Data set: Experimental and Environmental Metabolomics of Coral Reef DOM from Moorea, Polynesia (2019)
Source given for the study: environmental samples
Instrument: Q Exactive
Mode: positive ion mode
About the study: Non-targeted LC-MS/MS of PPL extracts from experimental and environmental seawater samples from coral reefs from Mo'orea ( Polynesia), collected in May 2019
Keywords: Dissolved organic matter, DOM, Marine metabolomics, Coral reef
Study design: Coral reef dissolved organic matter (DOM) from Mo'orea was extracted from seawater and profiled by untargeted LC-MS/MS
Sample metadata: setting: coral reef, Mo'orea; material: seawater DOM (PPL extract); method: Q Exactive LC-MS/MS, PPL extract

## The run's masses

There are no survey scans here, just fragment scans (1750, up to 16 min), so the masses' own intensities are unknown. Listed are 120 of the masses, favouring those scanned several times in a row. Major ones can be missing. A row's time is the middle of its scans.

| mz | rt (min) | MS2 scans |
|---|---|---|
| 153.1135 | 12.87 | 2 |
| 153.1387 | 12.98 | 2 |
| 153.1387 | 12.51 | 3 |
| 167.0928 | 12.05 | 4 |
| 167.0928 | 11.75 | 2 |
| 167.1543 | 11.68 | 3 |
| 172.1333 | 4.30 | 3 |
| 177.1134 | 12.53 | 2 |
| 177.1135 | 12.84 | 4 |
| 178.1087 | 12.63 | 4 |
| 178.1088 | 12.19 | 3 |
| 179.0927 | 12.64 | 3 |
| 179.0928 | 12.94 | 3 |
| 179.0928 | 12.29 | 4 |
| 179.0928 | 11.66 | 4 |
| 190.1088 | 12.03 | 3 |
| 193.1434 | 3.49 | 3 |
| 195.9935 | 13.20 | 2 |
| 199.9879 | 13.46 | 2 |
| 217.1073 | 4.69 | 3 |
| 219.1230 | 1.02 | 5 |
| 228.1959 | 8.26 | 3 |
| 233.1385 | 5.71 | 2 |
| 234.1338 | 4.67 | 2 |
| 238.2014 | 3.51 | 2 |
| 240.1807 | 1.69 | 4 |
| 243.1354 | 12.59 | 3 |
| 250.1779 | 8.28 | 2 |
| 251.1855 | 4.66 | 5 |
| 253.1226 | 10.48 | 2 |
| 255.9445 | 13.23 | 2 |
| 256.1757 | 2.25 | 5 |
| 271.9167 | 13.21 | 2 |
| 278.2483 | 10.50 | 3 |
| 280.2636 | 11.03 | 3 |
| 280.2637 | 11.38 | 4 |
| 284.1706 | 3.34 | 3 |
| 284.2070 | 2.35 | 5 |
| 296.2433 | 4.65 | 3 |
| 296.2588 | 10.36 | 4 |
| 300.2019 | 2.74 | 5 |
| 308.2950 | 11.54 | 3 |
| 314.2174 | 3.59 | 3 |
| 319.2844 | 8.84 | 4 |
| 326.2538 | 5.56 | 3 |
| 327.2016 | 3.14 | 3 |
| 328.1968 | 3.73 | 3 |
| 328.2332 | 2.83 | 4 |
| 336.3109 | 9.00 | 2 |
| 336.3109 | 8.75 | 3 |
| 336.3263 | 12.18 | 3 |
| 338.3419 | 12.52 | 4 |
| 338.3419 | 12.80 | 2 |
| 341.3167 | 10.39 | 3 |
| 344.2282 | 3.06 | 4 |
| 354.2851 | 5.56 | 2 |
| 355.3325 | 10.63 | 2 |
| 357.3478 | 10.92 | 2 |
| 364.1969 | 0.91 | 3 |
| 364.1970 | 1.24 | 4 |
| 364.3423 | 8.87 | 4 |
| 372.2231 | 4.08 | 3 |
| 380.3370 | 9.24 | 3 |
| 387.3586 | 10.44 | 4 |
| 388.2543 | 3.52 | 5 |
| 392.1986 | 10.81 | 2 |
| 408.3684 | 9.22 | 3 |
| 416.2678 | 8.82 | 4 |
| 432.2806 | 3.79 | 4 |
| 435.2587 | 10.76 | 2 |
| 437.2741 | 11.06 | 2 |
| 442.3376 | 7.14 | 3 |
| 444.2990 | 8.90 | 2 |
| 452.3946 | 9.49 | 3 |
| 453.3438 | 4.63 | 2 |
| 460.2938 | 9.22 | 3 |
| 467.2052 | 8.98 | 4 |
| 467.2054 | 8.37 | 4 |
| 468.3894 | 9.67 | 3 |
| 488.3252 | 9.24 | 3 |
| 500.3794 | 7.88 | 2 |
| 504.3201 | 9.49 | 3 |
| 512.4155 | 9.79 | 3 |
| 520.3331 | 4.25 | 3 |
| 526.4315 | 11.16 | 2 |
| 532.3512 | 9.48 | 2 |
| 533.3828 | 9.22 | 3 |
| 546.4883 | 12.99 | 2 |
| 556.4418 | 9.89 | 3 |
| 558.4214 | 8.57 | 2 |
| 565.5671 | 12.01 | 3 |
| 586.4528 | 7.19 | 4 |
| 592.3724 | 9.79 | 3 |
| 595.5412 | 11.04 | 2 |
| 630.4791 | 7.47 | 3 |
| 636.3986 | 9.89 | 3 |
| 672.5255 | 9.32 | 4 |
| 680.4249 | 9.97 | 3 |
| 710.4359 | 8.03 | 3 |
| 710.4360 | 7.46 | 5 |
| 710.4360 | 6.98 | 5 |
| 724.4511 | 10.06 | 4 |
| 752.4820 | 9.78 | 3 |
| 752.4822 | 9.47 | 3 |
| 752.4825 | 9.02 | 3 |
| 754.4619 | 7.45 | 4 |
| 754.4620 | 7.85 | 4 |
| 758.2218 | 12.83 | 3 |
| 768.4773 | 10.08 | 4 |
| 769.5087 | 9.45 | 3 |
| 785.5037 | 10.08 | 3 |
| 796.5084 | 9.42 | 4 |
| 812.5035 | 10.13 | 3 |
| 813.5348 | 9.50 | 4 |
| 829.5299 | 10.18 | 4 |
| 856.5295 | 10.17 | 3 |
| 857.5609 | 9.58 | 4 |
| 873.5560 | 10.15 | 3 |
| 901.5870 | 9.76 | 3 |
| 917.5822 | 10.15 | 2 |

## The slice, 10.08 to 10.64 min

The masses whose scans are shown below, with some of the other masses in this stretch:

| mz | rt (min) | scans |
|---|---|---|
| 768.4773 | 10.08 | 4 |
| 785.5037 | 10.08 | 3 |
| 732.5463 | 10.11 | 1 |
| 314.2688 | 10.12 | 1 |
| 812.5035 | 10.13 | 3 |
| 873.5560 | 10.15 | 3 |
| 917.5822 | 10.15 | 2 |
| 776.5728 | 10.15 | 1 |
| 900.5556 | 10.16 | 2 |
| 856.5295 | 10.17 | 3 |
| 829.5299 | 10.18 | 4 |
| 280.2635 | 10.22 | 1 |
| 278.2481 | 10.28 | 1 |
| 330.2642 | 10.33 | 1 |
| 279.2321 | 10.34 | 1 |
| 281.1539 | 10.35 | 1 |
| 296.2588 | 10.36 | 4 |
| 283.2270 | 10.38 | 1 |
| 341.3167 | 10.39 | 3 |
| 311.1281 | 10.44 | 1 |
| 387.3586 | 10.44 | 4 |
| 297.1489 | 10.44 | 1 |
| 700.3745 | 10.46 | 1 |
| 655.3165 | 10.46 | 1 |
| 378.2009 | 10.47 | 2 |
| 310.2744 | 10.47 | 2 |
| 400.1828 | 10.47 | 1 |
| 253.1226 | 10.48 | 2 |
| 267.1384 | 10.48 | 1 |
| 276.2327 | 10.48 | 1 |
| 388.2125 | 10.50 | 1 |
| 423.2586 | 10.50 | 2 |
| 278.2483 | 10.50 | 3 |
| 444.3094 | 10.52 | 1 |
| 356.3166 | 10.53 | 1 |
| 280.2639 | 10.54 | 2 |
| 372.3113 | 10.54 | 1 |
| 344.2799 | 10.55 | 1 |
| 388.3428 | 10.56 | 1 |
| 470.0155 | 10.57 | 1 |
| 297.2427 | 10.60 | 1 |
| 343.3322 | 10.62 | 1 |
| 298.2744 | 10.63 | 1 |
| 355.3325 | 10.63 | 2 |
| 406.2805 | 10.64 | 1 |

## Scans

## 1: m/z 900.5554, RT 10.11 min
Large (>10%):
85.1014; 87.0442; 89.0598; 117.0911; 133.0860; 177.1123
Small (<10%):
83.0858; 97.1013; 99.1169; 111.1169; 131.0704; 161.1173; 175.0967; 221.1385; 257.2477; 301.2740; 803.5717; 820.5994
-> [M+NH4]+ of C40H82O18S; a weak lead is CCCCCCCCCCCCOCCOCCOCCOCCOCCOCCOCCOCCOCCOCCOCCOCCOCCOCCOS(=O)(=O)O or something close to it.
Assigned peaks:
  85.1014 C6H13+
  87.0442 C4H7O2+
  89.0598 C4H9O2+
  117.0911 C6H13O2+
  133.0860 C6H13O3+
  177.1123 C8H17O4+
  257.2477 C16H33O2+

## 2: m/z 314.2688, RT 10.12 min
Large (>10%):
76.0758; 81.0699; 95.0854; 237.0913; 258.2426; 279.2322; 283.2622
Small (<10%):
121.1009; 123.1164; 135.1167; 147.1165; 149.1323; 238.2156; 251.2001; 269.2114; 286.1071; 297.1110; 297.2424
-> Likely formula C18H32O3 ([M+NH4]+, ion C18H36NO3+).

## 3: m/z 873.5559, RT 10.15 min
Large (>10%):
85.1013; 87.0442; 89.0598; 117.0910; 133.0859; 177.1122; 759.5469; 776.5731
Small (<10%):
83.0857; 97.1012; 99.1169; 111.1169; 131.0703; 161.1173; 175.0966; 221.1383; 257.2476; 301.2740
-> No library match. Formula: undetermined. By mass alone: 133.0859 C6H13O3+, 117.0910 C6H13O2+, 89.0598 C4H9O2+, 87.0442 C4H7O2+, 85.1013 C6H13+. Commonly read as 133.0859 (polyethylene glycol unit), 89.0598 (polyethylene glycol unit), though other structures fit.

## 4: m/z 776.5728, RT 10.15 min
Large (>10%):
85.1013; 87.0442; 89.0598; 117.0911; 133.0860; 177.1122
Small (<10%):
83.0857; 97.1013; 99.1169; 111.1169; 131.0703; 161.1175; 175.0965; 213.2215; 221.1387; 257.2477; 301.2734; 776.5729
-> Likely formula C38H78O14 ([M+NH4]+, ion C38H82NO14+). Likely class: Organooxygen compounds.
Assigned peaks:
  85.1013 C6H13+
  87.0442 C4H7O2+
  89.0598 C4H9O2+
  117.0911 C6H13O2+
  133.0860 C6H13O3+
  177.1122 C8H17O4+
  257.2477 C16H33O2+
  776.5729 C38H82NO14+ (precursor)

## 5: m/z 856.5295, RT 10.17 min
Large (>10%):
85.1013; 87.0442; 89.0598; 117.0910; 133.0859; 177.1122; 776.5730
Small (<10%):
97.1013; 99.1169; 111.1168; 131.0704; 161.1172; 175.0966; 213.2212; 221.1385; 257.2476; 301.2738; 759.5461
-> [M+NH4]+ of C38H78O17S; a weak lead is CCCCCCCCCCCCOCCOCCOCCOCCOCCOCCOCCOCCOCCOCCOCCOCCOCCOS(=O)(=O)O or something close to it.
Assigned peaks:
  85.1013 C6H13+
  87.0442 C4H7O2+
  89.0598 C4H9O2+
  117.0910 C6H13O2+
  133.0859 C6H13O3+
  177.1122 C8H17O4+
  257.2476 C16H33O2+
  759.5461 C38H79O14+ (H3NO3S lost)

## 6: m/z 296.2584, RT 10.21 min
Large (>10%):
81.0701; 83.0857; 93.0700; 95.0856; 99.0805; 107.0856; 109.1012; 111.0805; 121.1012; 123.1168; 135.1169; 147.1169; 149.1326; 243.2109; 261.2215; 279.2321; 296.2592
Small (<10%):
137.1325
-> Composition C18H34NO2+; not identified further.
Assigned peaks:
  81.0701 C6H9+
  83.0857 C6H11+
  93.0700 C7H9+
  95.0856 C7H11+
  99.0805 C6H11O+ (C12H23NO lost)
  107.0856 C8H11+ (C10H23NO2 lost)
  109.1012 C8H13+ (C10H21NO2 lost)
  111.0805 C7H11O+ (C11H23NO lost)
  121.1012 C9H13+ (C9H21NO2 lost)
  123.1168 C9H15+ (C9H19NO2 lost)
  135.1169 C10H15+ (C8H19NO2 lost)
  137.1325 C10H17+ (C8H17NO2 lost)
  147.1169 C11H15+
  149.1326 C11H17+ (C7H17NO2 lost)
  243.2109 C18H27+ (2 H2O + NH3 lost)
  261.2215 C18H29O+ (H2O + NH3 lost)
  279.2321 C18H31O2+ (NH3 lost)
  296.2592 C18H34NO2+ (precursor)

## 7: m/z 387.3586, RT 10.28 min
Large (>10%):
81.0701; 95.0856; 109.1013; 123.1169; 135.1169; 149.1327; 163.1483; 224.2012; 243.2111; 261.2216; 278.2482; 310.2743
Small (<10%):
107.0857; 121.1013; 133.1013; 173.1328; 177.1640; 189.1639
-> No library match. Candidate ion formulas, none certain: C22H47N2O3+, score 0.12. By mass alone: 173.1328 C13H17+, 163.1483 C12H19+, 149.1327 C11H17+, 135.1169 C10H15+, 133.1013 C10H13+, 123.1169 C9H15+, 121.1013 C9H13+, 109.1013 C8H13+, 107.0857 C8H11+, 95.0856 C7H11+, 81.0701 C6H9+.

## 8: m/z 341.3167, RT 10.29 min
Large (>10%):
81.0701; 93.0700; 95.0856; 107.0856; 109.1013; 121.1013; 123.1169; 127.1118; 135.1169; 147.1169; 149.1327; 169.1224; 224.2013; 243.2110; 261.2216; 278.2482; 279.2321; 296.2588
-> Best ion formula, uncertain: C20H41N2O2+. This ion alone may not settle the call.
Assigned peaks:
  81.0701 C6H9+
  93.0700 C7H9+
  95.0856 C7H11+
  107.0856 C8H11+
  109.1013 C8H13+
  121.1013 C9H13+
  123.1169 C9H15+
  127.1118 C8H15O+
  135.1169 C10H15+
  147.1169 C11H15+
  149.1327 C11H17+
  169.1224 C10H17O2+ (C10H24N2 lost)
  224.2013 C14H26NO+ (C6H15NO lost)
  278.2482 C18H32NO+
  296.2588 C18H34NO2+ (C2H7N lost)

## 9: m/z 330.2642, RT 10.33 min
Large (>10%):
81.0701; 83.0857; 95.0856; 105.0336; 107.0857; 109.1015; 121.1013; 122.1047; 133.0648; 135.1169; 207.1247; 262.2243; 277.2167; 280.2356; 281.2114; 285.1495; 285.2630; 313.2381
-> Likely formula C18H32O4 ([M+NH4]+, ion C18H36NO4+).
Assigned peaks:
  81.0701 C6H9+
  83.0857 C6H11+
  95.0856 C7H11+
  105.0336 C7H5O+
  107.0857 C8H11+
  109.1015 C8H13+
  121.1013 C9H13+
  133.0648 C9H9O+
  135.1169 C10H15+
  277.2167 C18H29O2+ (2 H2O + NH3 lost)
  281.2114 C17H29O3+
  313.2381 C18H33O4+ (NH3 lost)

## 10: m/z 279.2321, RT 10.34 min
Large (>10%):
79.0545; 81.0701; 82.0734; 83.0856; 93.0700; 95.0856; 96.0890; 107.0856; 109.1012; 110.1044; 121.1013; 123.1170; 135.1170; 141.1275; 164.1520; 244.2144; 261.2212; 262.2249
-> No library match. Formula: undetermined. Losses from the precursor: H2O to 261.2212. By mass alone: 141.1275 C9H17O+, 135.1170 C10H15+, 123.1170 C9H15+, 121.1013 C9H13+, 109.1012 C8H13+, 107.0856 C8H11+, 95.0856 C7H11+, 93.0700 C7H9+, 83.0856 C6H11+, 81.0701 C6H9+, 79.0545 C6H7+.

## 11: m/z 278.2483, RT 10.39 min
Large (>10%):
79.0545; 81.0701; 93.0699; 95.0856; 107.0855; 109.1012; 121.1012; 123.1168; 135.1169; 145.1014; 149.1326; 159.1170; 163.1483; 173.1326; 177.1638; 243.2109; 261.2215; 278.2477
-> Composition C18H32NO+; not identified further.
Assigned peaks:
  79.0545 C6H7+ (C12H25NO lost)
  81.0701 C6H9+ (C12H23NO lost)
  93.0699 C7H9+ (C11H23NO lost)
  95.0856 C7H11+ (C11H21NO lost)
  107.0855 C8H11+ (C10H21NO lost)
  109.1012 C8H13+ (C10H19NO lost)
  121.1012 C9H13+ (C9H19NO lost)
  123.1168 C9H15+ (C9H17NO lost)
  135.1169 C10H15+ (C8H17NO lost)
  145.1014 C11H13+
  149.1326 C11H17+ (C7H15NO lost)
  163.1483 C12H19+ (C6H13NO lost)
  177.1638 C13H21+ (C5H11NO lost)
  243.2109 C18H27+ (H2O + NH3 lost)
  261.2215 C18H29O+ (NH3 lost)
  278.2477 C18H32NO+ (precursor)

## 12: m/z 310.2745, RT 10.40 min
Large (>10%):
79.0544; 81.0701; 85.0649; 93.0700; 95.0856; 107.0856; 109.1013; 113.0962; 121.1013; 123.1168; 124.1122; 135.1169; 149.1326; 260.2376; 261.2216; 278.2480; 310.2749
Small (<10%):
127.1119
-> Composition C19H36NO2+; not identified further.
Assigned peaks:
  79.0544 C6H7+
  81.0701 C6H9+
  85.0649 C5H9O+
  93.0700 C7H9+
  95.0856 C7H11+
  107.0856 C8H11+
  109.1013 C8H13+
  113.0962 C7H13O+ (C12H23NO lost)
  121.1013 C9H13+ (C10H23NO2 lost)
  123.1168 C9H15+ (C10H21NO2 lost)
  124.1122 C8H14N+ (C11H22O2 lost)
  127.1119 C8H15O+ (C11H21NO lost)
  135.1169 C10H15+ (C9H21NO2 lost)
  149.1326 C11H17+ (C8H19NO2 lost)
  260.2376 C18H30N+
  261.2216 C18H29O+
  278.2480 C18H32NO+ (CH4O lost)
  310.2749 C19H36NO2+ (precursor)

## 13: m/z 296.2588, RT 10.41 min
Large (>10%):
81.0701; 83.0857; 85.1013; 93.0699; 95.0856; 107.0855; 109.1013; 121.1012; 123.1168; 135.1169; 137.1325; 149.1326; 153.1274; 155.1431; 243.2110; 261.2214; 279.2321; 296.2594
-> Composition C18H34NO2+; not identified further.
Assigned peaks:
  81.0701 C6H9+
  83.0857 C6H11+
  85.1013 C6H13+
  93.0699 C7H9+
  95.0856 C7H11+
  107.0855 C8H11+ (C10H23NO2 lost)
  109.1013 C8H13+ (C10H21NO2 lost)
  121.1012 C9H13+ (C9H21NO2 lost)
  123.1168 C9H15+ (C9H19NO2 lost)
  135.1169 C10H15+ (C8H19NO2 lost)
  137.1325 C10H17+ (C8H17NO2 lost)
  149.1326 C11H17+ (C7H17NO2 lost)
  153.1274 C10H17O+ (C8H17NO lost)
  155.1431 C10H19O+ (C8H15NO lost)
  243.2110 C18H27+ (2 H2O + NH3 lost)
  261.2214 C18H29O+ (H2O + NH3 lost)
  279.2321 C18H31O2+ (NH3 lost)
  296.2594 C18H34NO2+ (precursor)

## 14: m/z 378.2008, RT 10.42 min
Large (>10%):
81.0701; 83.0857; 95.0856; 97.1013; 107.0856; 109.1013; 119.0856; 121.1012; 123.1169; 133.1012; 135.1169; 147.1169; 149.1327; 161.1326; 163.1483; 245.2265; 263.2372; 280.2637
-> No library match. Formula: undetermined. By mass alone: 163.1483 C12H19+, 161.1326 C12H17+, 149.1327 C11H17+, 147.1169 C11H15+, 135.1169 C10H15+, 133.1012 C10H13+, 123.1169 C9H15+, 121.1012 C9H13+, 119.0856 C9H11+, 109.1013 C8H13+, 107.0856 C8H11+, 97.1013 C7H13+, 95.0856 C7H11+, 83.0857 C6H11+, 81.0701 C6H9+.

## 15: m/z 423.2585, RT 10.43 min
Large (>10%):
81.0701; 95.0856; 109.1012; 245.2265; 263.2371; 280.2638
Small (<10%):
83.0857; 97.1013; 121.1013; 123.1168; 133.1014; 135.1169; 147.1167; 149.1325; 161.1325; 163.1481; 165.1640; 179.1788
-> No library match. Formula: undetermined. By mass alone: 161.1325 C12H17+, 149.1325 C11H17+, 147.1167 C11H15+, 135.1169 C10H15+, 133.1014 C10H13+, 123.1168 C9H15+, 121.1013 C9H13+, 109.1012 C8H13+, 97.1013 C7H13+, 95.0856 C7H11+, 83.0857 C6H11+, 81.0701 C6H9+.

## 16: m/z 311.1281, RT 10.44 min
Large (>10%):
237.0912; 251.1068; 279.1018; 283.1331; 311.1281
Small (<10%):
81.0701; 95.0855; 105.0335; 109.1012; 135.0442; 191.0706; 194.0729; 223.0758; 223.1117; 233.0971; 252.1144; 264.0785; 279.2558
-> Level 3: related to the [M+H-H2O]+ ion of 1-[2-(1,3-benzodioxol-5-yl)-3-methyl-1-benzofuran-5-yl]propane-1,2-diol, Cc1c(-c2ccc3c(c2)OCO3)oc2ccc(C(O)C(C)O)cc12, with +H2 (+2.0157 Da). Ion formula C19H19O4+. Treat the relationship as a lead only.
Assigned peaks:
  81.0701 C6H9+
  95.0855 C7H11+
  109.1012 C8H13+
  223.0758 C15H11O2+ (C4H8O2 lost)
  233.0971 C17H13O+ (C2H6O3 lost)
  237.0912 C16H13O2+ (C3H6O2 lost)
  251.1068 C17H15O2+ (C2H4O2 lost)
  279.1018 C18H15O3+ (CH4O lost)
  283.1331 C18H19O3+ (CO lost)
  311.1281 C19H19O4+ (precursor)

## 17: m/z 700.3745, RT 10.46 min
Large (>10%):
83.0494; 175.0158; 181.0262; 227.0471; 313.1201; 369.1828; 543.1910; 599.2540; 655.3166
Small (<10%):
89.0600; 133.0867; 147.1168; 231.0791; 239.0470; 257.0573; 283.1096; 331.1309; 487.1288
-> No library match. Formula: undetermined. Losses from the precursor: C2H7N to 655.3166. By mass alone: 83.0494 C5H7O+.

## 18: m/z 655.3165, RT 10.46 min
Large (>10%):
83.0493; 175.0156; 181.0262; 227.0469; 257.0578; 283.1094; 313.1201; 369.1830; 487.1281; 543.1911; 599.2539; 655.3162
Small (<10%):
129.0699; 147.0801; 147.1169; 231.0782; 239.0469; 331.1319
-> Best ion formula, uncertain: C33H53O9P2+.
Structure candidates for C33H52O9P2 [M+H]+, most likely first:
  CC(C)(C)c1ccc(OP(=O)(O)OCC2(CO)COP(=O)(Oc3ccc(C(C)(C)C)cc3C(C)(C)C)OC2)c(C(C)(C)C)c1 (in silico) 0.13
  not listed 0.87
Assigned peaks:
  83.0493 C5H7O+
  129.0699 C10H9+
  147.1169 C11H15+
  175.0156 C6H8O4P+
  181.0262 C5H10O5P+
  227.0469 C10H12O4P+
  231.0782 C10H16O4P+
  239.0469 C11H12O4P+
  257.0578 C11H14O5P+
  283.1094 C14H20O4P+
  313.1201 C15H22O5P+
  369.1830 C19H30O5P+
  487.1281 C21H29O9P2+ (C12H24 lost)
  543.1911 C25H37O9P2+ (C8H16 lost)
  599.2539 C29H45O9P2+ (C4H8 lost)
  655.3162 C33H53O9P2+ (precursor)

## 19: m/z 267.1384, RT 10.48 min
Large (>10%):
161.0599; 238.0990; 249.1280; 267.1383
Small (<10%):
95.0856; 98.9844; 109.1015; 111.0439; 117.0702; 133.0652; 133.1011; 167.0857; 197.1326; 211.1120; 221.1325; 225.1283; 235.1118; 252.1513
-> Composition C18H19O2+; not identified further.
Assigned peaks:
  161.0599 C10H9O2+ (C8H10 lost)
  238.0990 C16H14O2+•
  249.1280 C18H17O+ (H2O lost)
  267.1383 C18H19O2+ (precursor)

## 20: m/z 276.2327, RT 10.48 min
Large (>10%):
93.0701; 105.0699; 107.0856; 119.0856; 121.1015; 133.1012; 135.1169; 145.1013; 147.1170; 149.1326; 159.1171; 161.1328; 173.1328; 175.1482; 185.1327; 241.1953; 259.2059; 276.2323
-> Composition C18H30NO+; not identified further.
Assigned peaks:
  93.0701 C7H9+ (C11H21NO lost)
  105.0699 C8H9+ (C10H21NO lost)
  107.0856 C8H11+ (C10H19NO lost)
  119.0856 C9H11+ (C9H19NO lost)
  121.1015 C9H13+ (C9H17NO lost)
  133.1012 C10H13+ (C8H17NO lost)
  135.1169 C10H15+ (C8H15NO lost)
  145.1013 C11H13+ (C7H17NO lost)
  147.1170 C11H15+ (C7H15NO lost)
  149.1326 C11H17+ (C7H13NO lost)
  159.1171 C12H15+ (C6H15NO lost)
  161.1328 C12H17+ (C6H13NO lost)
  173.1328 C13H17+ (C5H13NO lost)
  175.1482 C13H19+ (C5H11NO lost)
  241.1953 C18H25+ (H2O + NH3 lost)
  259.2059 C18H27O+ (NH3 lost)
  276.2323 C18H30NO+ (precursor)

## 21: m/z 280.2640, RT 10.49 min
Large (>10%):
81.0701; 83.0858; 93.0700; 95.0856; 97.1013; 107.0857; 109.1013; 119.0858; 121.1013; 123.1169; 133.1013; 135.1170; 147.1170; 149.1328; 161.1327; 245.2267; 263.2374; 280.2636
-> Composition C18H34NO+; not identified further. Likely class: Fatty Acyls.
Assigned peaks:
  81.0701 C6H9+ (C12H25NO lost)
  83.0858 C6H11+ (C12H23NO lost)
  93.0700 C7H9+ (C11H25NO lost)
  95.0856 C7H11+ (C11H23NO lost)
  97.1013 C7H13+ (C11H21NO lost)
  107.0857 C8H11+ (C10H23NO lost)
  109.1013 C8H13+ (C10H21NO lost)
  119.0858 C9H11+
  121.1013 C9H13+ (C9H21NO lost)
  123.1169 C9H15+ (C9H19NO lost)
  133.1013 C10H13+
  135.1170 C10H15+ (C8H19NO lost)
  147.1170 C11H15+
  149.1328 C11H17+ (C7H17NO lost)
  245.2267 C18H29+ (H2O + NH3 lost)
  263.2374 C18H31O+ (NH3 lost)
  280.2636 C18H34NO+ (precursor)

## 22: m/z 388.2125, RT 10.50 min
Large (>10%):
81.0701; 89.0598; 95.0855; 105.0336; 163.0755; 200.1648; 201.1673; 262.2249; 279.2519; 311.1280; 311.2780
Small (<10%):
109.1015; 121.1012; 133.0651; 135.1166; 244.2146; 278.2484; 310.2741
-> Likely formula C22H26O5 ([M+NH4]+, ion C22H30NO5+). This scan alone may not settle the call.
Assigned peaks:
  81.0701 C6H9+
  95.0855 C7H11+
  105.0336 C7H5O+
  109.1015 C8H13+
  121.1012 C9H13+
  133.0651 C9H9O+
  135.1166 C10H15+
  163.0755 C10H11O2+
  200.1648 C11H22NO2+ (C11H8O3 lost)
  311.1280 C19H19O4+

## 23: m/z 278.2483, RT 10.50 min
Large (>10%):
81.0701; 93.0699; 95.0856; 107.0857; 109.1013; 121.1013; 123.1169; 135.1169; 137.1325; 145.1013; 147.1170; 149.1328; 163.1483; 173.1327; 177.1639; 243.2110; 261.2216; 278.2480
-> Composition C18H32NO+; not identified further.
Assigned peaks:
  81.0701 C6H9+ (C12H23NO lost)
  93.0699 C7H9+ (C11H23NO lost)
  95.0856 C7H11+ (C11H21NO lost)
  107.0857 C8H11+ (C10H21NO lost)
  109.1013 C8H13+ (C10H19NO lost)
  121.1013 C9H13+ (C9H19NO lost)
  123.1169 C9H15+ (C9H17NO lost)
  135.1169 C10H15+ (C8H17NO lost)
  137.1325 C10H17+ (C8H15NO lost)
  145.1013 C11H13+
  147.1170 C11H15+ (C7H17NO lost)
  149.1328 C11H17+ (C7H15NO lost)
  163.1483 C12H19+ (C6H13NO lost)
  177.1639 C13H21+ (C5H11NO lost)
  243.2110 C18H27+ (H2O + NH3 lost)
  261.2216 C18H29O+ (NH3 lost)
  278.2480 C18H32NO+ (precursor)

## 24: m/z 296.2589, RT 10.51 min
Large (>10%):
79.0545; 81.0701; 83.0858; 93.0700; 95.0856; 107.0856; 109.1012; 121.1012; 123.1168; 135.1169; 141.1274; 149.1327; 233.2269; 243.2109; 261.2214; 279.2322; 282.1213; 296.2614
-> Composition C18H34NO2+; not identified further.
Assigned peaks:
  79.0545 C6H7+
  81.0701 C6H9+
  83.0858 C6H11+
  93.0700 C7H9+
  95.0856 C7H11+
  107.0856 C8H11+ (C10H23NO2 lost)
  109.1012 C8H13+ (C10H21NO2 lost)
  121.1012 C9H13+ (C9H21NO2 lost)
  123.1168 C9H15+ (C9H19NO2 lost)
  135.1169 C10H15+ (C8H19NO2 lost)
  141.1274 C9H17O+ (C9H17NO lost)
  149.1327 C11H17+ (C7H17NO2 lost)
  233.2269 C17H29+ (CH5NO2 lost)
  243.2109 C18H27+ (2 H2O + NH3 lost)
  261.2214 C18H29O+ (H2O + NH3 lost)
  279.2322 C18H31O2+ (NH3 lost)
  296.2614 C18H34NO2+ (precursor)

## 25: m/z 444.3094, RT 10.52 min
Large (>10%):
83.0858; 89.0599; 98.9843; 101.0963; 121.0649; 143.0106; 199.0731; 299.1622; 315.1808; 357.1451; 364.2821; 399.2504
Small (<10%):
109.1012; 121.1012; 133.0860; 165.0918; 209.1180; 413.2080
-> Likely formula C20H43O7P ([M+NH4]+, ion C20H47NO7P+).
Structure candidates for C20H43O7P [M+NH4]+, most likely first:
  CCCCCCOCCOP(=O)(OCCOCCCC)OCCOCCCC (in silico) 0.10
  not listed 0.90
Assigned peaks:
  83.0858 C6H11+
  89.0599 C4H9O2+
  98.9843 H4O4P+
  101.0963 C6H13O+
  109.1012 C8H13+
  121.0649 C8H9O+
  121.1012 C9H13+
  133.0860 C6H13O3+
  143.0106 C2H8O5P+
  165.0918 C10H13O2+
  199.0731 C6H16O5P+
  209.1180 C12H17O3+
  299.1622 C12H28O6P+ (C8H19NO lost)
  399.2504 C18H40O7P+ (C2H7N lost)

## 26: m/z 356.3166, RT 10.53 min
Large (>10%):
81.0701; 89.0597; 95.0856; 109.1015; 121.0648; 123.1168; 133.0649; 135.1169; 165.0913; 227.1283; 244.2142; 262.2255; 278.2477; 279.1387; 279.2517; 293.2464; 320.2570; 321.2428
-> Best ion formula, uncertain: C21H42NO3+. This scan alone may not settle the call.
Assigned peaks:
  81.0701 C6H9+
  95.0856 C7H11+
  109.1015 C8H13+
  121.0648 C8H9O+
  123.1168 C9H15+
  133.0649 C9H9O+
  135.1169 C10H15+
  165.0913 C10H13O2+
  278.2477 C18H32NO+

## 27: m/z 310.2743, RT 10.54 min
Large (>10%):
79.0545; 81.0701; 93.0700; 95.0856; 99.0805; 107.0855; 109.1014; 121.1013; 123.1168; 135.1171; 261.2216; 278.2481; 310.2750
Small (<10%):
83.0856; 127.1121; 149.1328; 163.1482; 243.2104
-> Composition C19H36NO2+; not identified further.
Assigned peaks:
  79.0545 C6H7+
  81.0701 C6H9+
  83.0856 C6H11+
  93.0700 C7H9+
  95.0856 C7H11+
  99.0805 C6H11O+
  107.0855 C8H11+
  109.1014 C8H13+
  121.1013 C9H13+ (C10H23NO2 lost)
  123.1168 C9H15+ (C10H21NO2 lost)
  127.1121 C8H15O+ (C11H21NO lost)
  135.1171 C10H15+ (C9H21NO2 lost)
  149.1328 C11H17+ (C8H19NO2 lost)
  163.1482 C12H19+ (C7H17NO2 lost)
  243.2104 C18H27+
  261.2216 C18H29O+
  278.2481 C18H32NO+ (CH4O lost)
  310.2750 C19H36NO2+ (precursor)

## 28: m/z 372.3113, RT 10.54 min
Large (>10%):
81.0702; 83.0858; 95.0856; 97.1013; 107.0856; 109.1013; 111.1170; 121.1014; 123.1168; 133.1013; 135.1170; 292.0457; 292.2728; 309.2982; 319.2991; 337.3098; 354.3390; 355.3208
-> Likely formula C21H38O4 ([M+NH4]+, ion C21H42NO4+). Likely class: Fatty Acyls.
Assigned peaks:
  81.0702 C6H9+
  83.0858 C6H11+
  95.0856 C7H11+
  97.1013 C7H13+
  107.0856 C8H11+
  109.1013 C8H13+
  111.1170 C8H15+
  121.1014 C9H13+
  123.1168 C9H15+
  133.1013 C10H13+
  135.1170 C10H15+

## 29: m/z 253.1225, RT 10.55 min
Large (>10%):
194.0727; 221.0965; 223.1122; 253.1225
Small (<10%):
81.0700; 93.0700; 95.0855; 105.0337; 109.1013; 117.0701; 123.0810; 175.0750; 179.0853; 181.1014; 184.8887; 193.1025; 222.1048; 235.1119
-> Composition C17H17O2+; not identified further.
Assigned peaks:
  81.0700 C6H9+ (C11H8O2 lost)
  93.0700 C7H9+ (C10H8O2 lost)
  95.0855 C7H11+ (C10H6O2 lost)
  105.0337 C7H5O+ (C10H12O lost)
  117.0701 C9H9+ (C8H8O2 lost)
  123.0810 C8H11O+ (C9H6O lost)
  175.0750 C11H11O2+ (C6H6 lost)
  181.1014 C14H13+ (C3H4O2 lost)
  194.0727 C14H10O+•
  221.0965 C16H13O+ (CH4O lost)
  222.1048 C16H14O+•
  223.1122 C16H15O+ (CH2O lost)
  235.1119 C17H15O+ (H2O lost)
  253.1225 C17H17O2+ (precursor)

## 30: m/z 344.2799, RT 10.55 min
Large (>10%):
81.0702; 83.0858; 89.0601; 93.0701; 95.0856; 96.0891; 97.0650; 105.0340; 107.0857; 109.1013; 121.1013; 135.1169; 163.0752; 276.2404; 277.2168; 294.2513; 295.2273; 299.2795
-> Likely formula C19H34O4 ([M+NH4]+, ion C19H38NO4+).
Assigned peaks:
  81.0702 C6H9+
  83.0858 C6H11+
  93.0701 C7H9+
  95.0856 C7H11+
  97.0650 C6H9O+
  105.0340 C7H5O+
  107.0857 C8H11+
  109.1013 C8H13+
  121.1013 C9H13+
  135.1169 C10H15+
  163.0752 C10H11O2+
  277.2168 C18H29O2+
  295.2273 C18H31O3+

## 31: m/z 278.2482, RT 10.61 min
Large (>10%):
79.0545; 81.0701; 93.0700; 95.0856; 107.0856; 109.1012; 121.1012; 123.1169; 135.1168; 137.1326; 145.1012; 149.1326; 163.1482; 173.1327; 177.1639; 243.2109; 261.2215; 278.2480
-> Composition C18H32NO+; not identified further.
Assigned peaks:
  79.0545 C6H7+ (C12H25NO lost)
  81.0701 C6H9+ (C12H23NO lost)
  93.0700 C7H9+ (C11H23NO lost)
  95.0856 C7H11+ (C11H21NO lost)
  107.0856 C8H11+ (C10H21NO lost)
  109.1012 C8H13+ (C10H19NO lost)
  121.1012 C9H13+ (C9H19NO lost)
  123.1169 C9H15+ (C9H17NO lost)
  135.1168 C10H15+ (C8H17NO lost)
  137.1326 C10H17+ (C8H15NO lost)
  145.1012 C11H13+
  149.1326 C11H17+ (C7H15NO lost)
  163.1482 C12H19+ (C6H13NO lost)
  177.1639 C13H21+ (C5H11NO lost)
  243.2109 C18H27+ (H2O + NH3 lost)
  261.2215 C18H29O+ (NH3 lost)
  278.2480 C18H32NO+ (precursor)

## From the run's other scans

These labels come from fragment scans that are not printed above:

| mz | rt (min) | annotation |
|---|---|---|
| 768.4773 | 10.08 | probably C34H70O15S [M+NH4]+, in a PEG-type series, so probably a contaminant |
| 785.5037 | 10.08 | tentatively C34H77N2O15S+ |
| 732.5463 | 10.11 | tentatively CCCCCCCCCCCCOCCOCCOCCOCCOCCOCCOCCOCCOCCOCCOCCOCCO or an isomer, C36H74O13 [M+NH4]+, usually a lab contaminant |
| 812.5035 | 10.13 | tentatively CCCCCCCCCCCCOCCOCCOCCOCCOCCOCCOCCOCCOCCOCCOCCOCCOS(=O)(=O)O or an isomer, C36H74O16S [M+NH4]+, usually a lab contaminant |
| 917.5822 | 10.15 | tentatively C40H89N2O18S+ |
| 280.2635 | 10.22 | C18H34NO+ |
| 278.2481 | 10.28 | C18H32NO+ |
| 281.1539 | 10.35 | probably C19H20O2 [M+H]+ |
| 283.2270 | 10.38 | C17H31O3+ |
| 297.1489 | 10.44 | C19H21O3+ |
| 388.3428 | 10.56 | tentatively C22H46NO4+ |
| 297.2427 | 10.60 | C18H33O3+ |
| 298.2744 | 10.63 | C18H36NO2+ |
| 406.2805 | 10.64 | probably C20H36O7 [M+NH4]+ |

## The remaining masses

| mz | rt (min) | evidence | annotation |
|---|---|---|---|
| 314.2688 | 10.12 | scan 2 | probably C18H32O3 [M+NH4]+ |
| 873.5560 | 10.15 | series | probably an ethoxylated polymer, in a series with steps of C2H4O |
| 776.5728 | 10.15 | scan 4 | probably C38H78O14 [M+NH4]+, in a PEG-type series, so probably a contaminant |
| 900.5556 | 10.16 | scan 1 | tentatively CCCCCCCCCCCCOCCOCCOCCOCCOCCOCCOCCOCCOCCOCCOCCOCCOCCOCCOS(=O)(=O)O or an isomer, C40H82O18S [M+NH4]+, usually a lab contaminant |
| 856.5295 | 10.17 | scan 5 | tentatively CCCCCCCCCCCCOCCOCCOCCOCCOCCOCCOCCOCCOCCOCCOCCOCCOCCOS(=O)(=O)O or an isomer, C38H78O17S [M+NH4]+, usually a lab contaminant |
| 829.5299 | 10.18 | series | probably an ethoxylated polymer, in a series with steps of C2H4O |
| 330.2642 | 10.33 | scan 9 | probably C18H32O4 [M+NH4]+ |
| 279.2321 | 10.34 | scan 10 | unassigned |
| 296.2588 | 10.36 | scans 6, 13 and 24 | C18H34NO2+ |
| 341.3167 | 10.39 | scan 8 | tentatively C20H41N2O2+ |
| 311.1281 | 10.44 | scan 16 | C19H19O4+ |
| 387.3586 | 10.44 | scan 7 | unassigned |
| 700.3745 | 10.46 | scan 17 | unassigned |
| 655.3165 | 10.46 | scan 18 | tentatively C33H53O9P2+ |
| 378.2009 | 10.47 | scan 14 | unassigned |
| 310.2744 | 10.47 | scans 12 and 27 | C19H36NO2+ |
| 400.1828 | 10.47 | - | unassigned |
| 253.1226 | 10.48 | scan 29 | C17H17O2+ |
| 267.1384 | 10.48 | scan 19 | C18H19O2+ |
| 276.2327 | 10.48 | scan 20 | C18H30NO+ |
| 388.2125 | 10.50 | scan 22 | probably C22H26O5 [M+NH4]+ |
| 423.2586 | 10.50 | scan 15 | unassigned |
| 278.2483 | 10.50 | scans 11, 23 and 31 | C18H32NO+ |
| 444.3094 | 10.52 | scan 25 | probably C20H43O7P [M+NH4]+ |
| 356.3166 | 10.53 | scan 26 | tentatively C21H42NO3+ |
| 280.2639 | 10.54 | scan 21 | C18H34NO+ |
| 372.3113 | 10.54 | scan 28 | probably C21H38O4 [M+NH4]+ |
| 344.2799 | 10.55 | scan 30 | probably C19H34O4 [M+NH4]+ |
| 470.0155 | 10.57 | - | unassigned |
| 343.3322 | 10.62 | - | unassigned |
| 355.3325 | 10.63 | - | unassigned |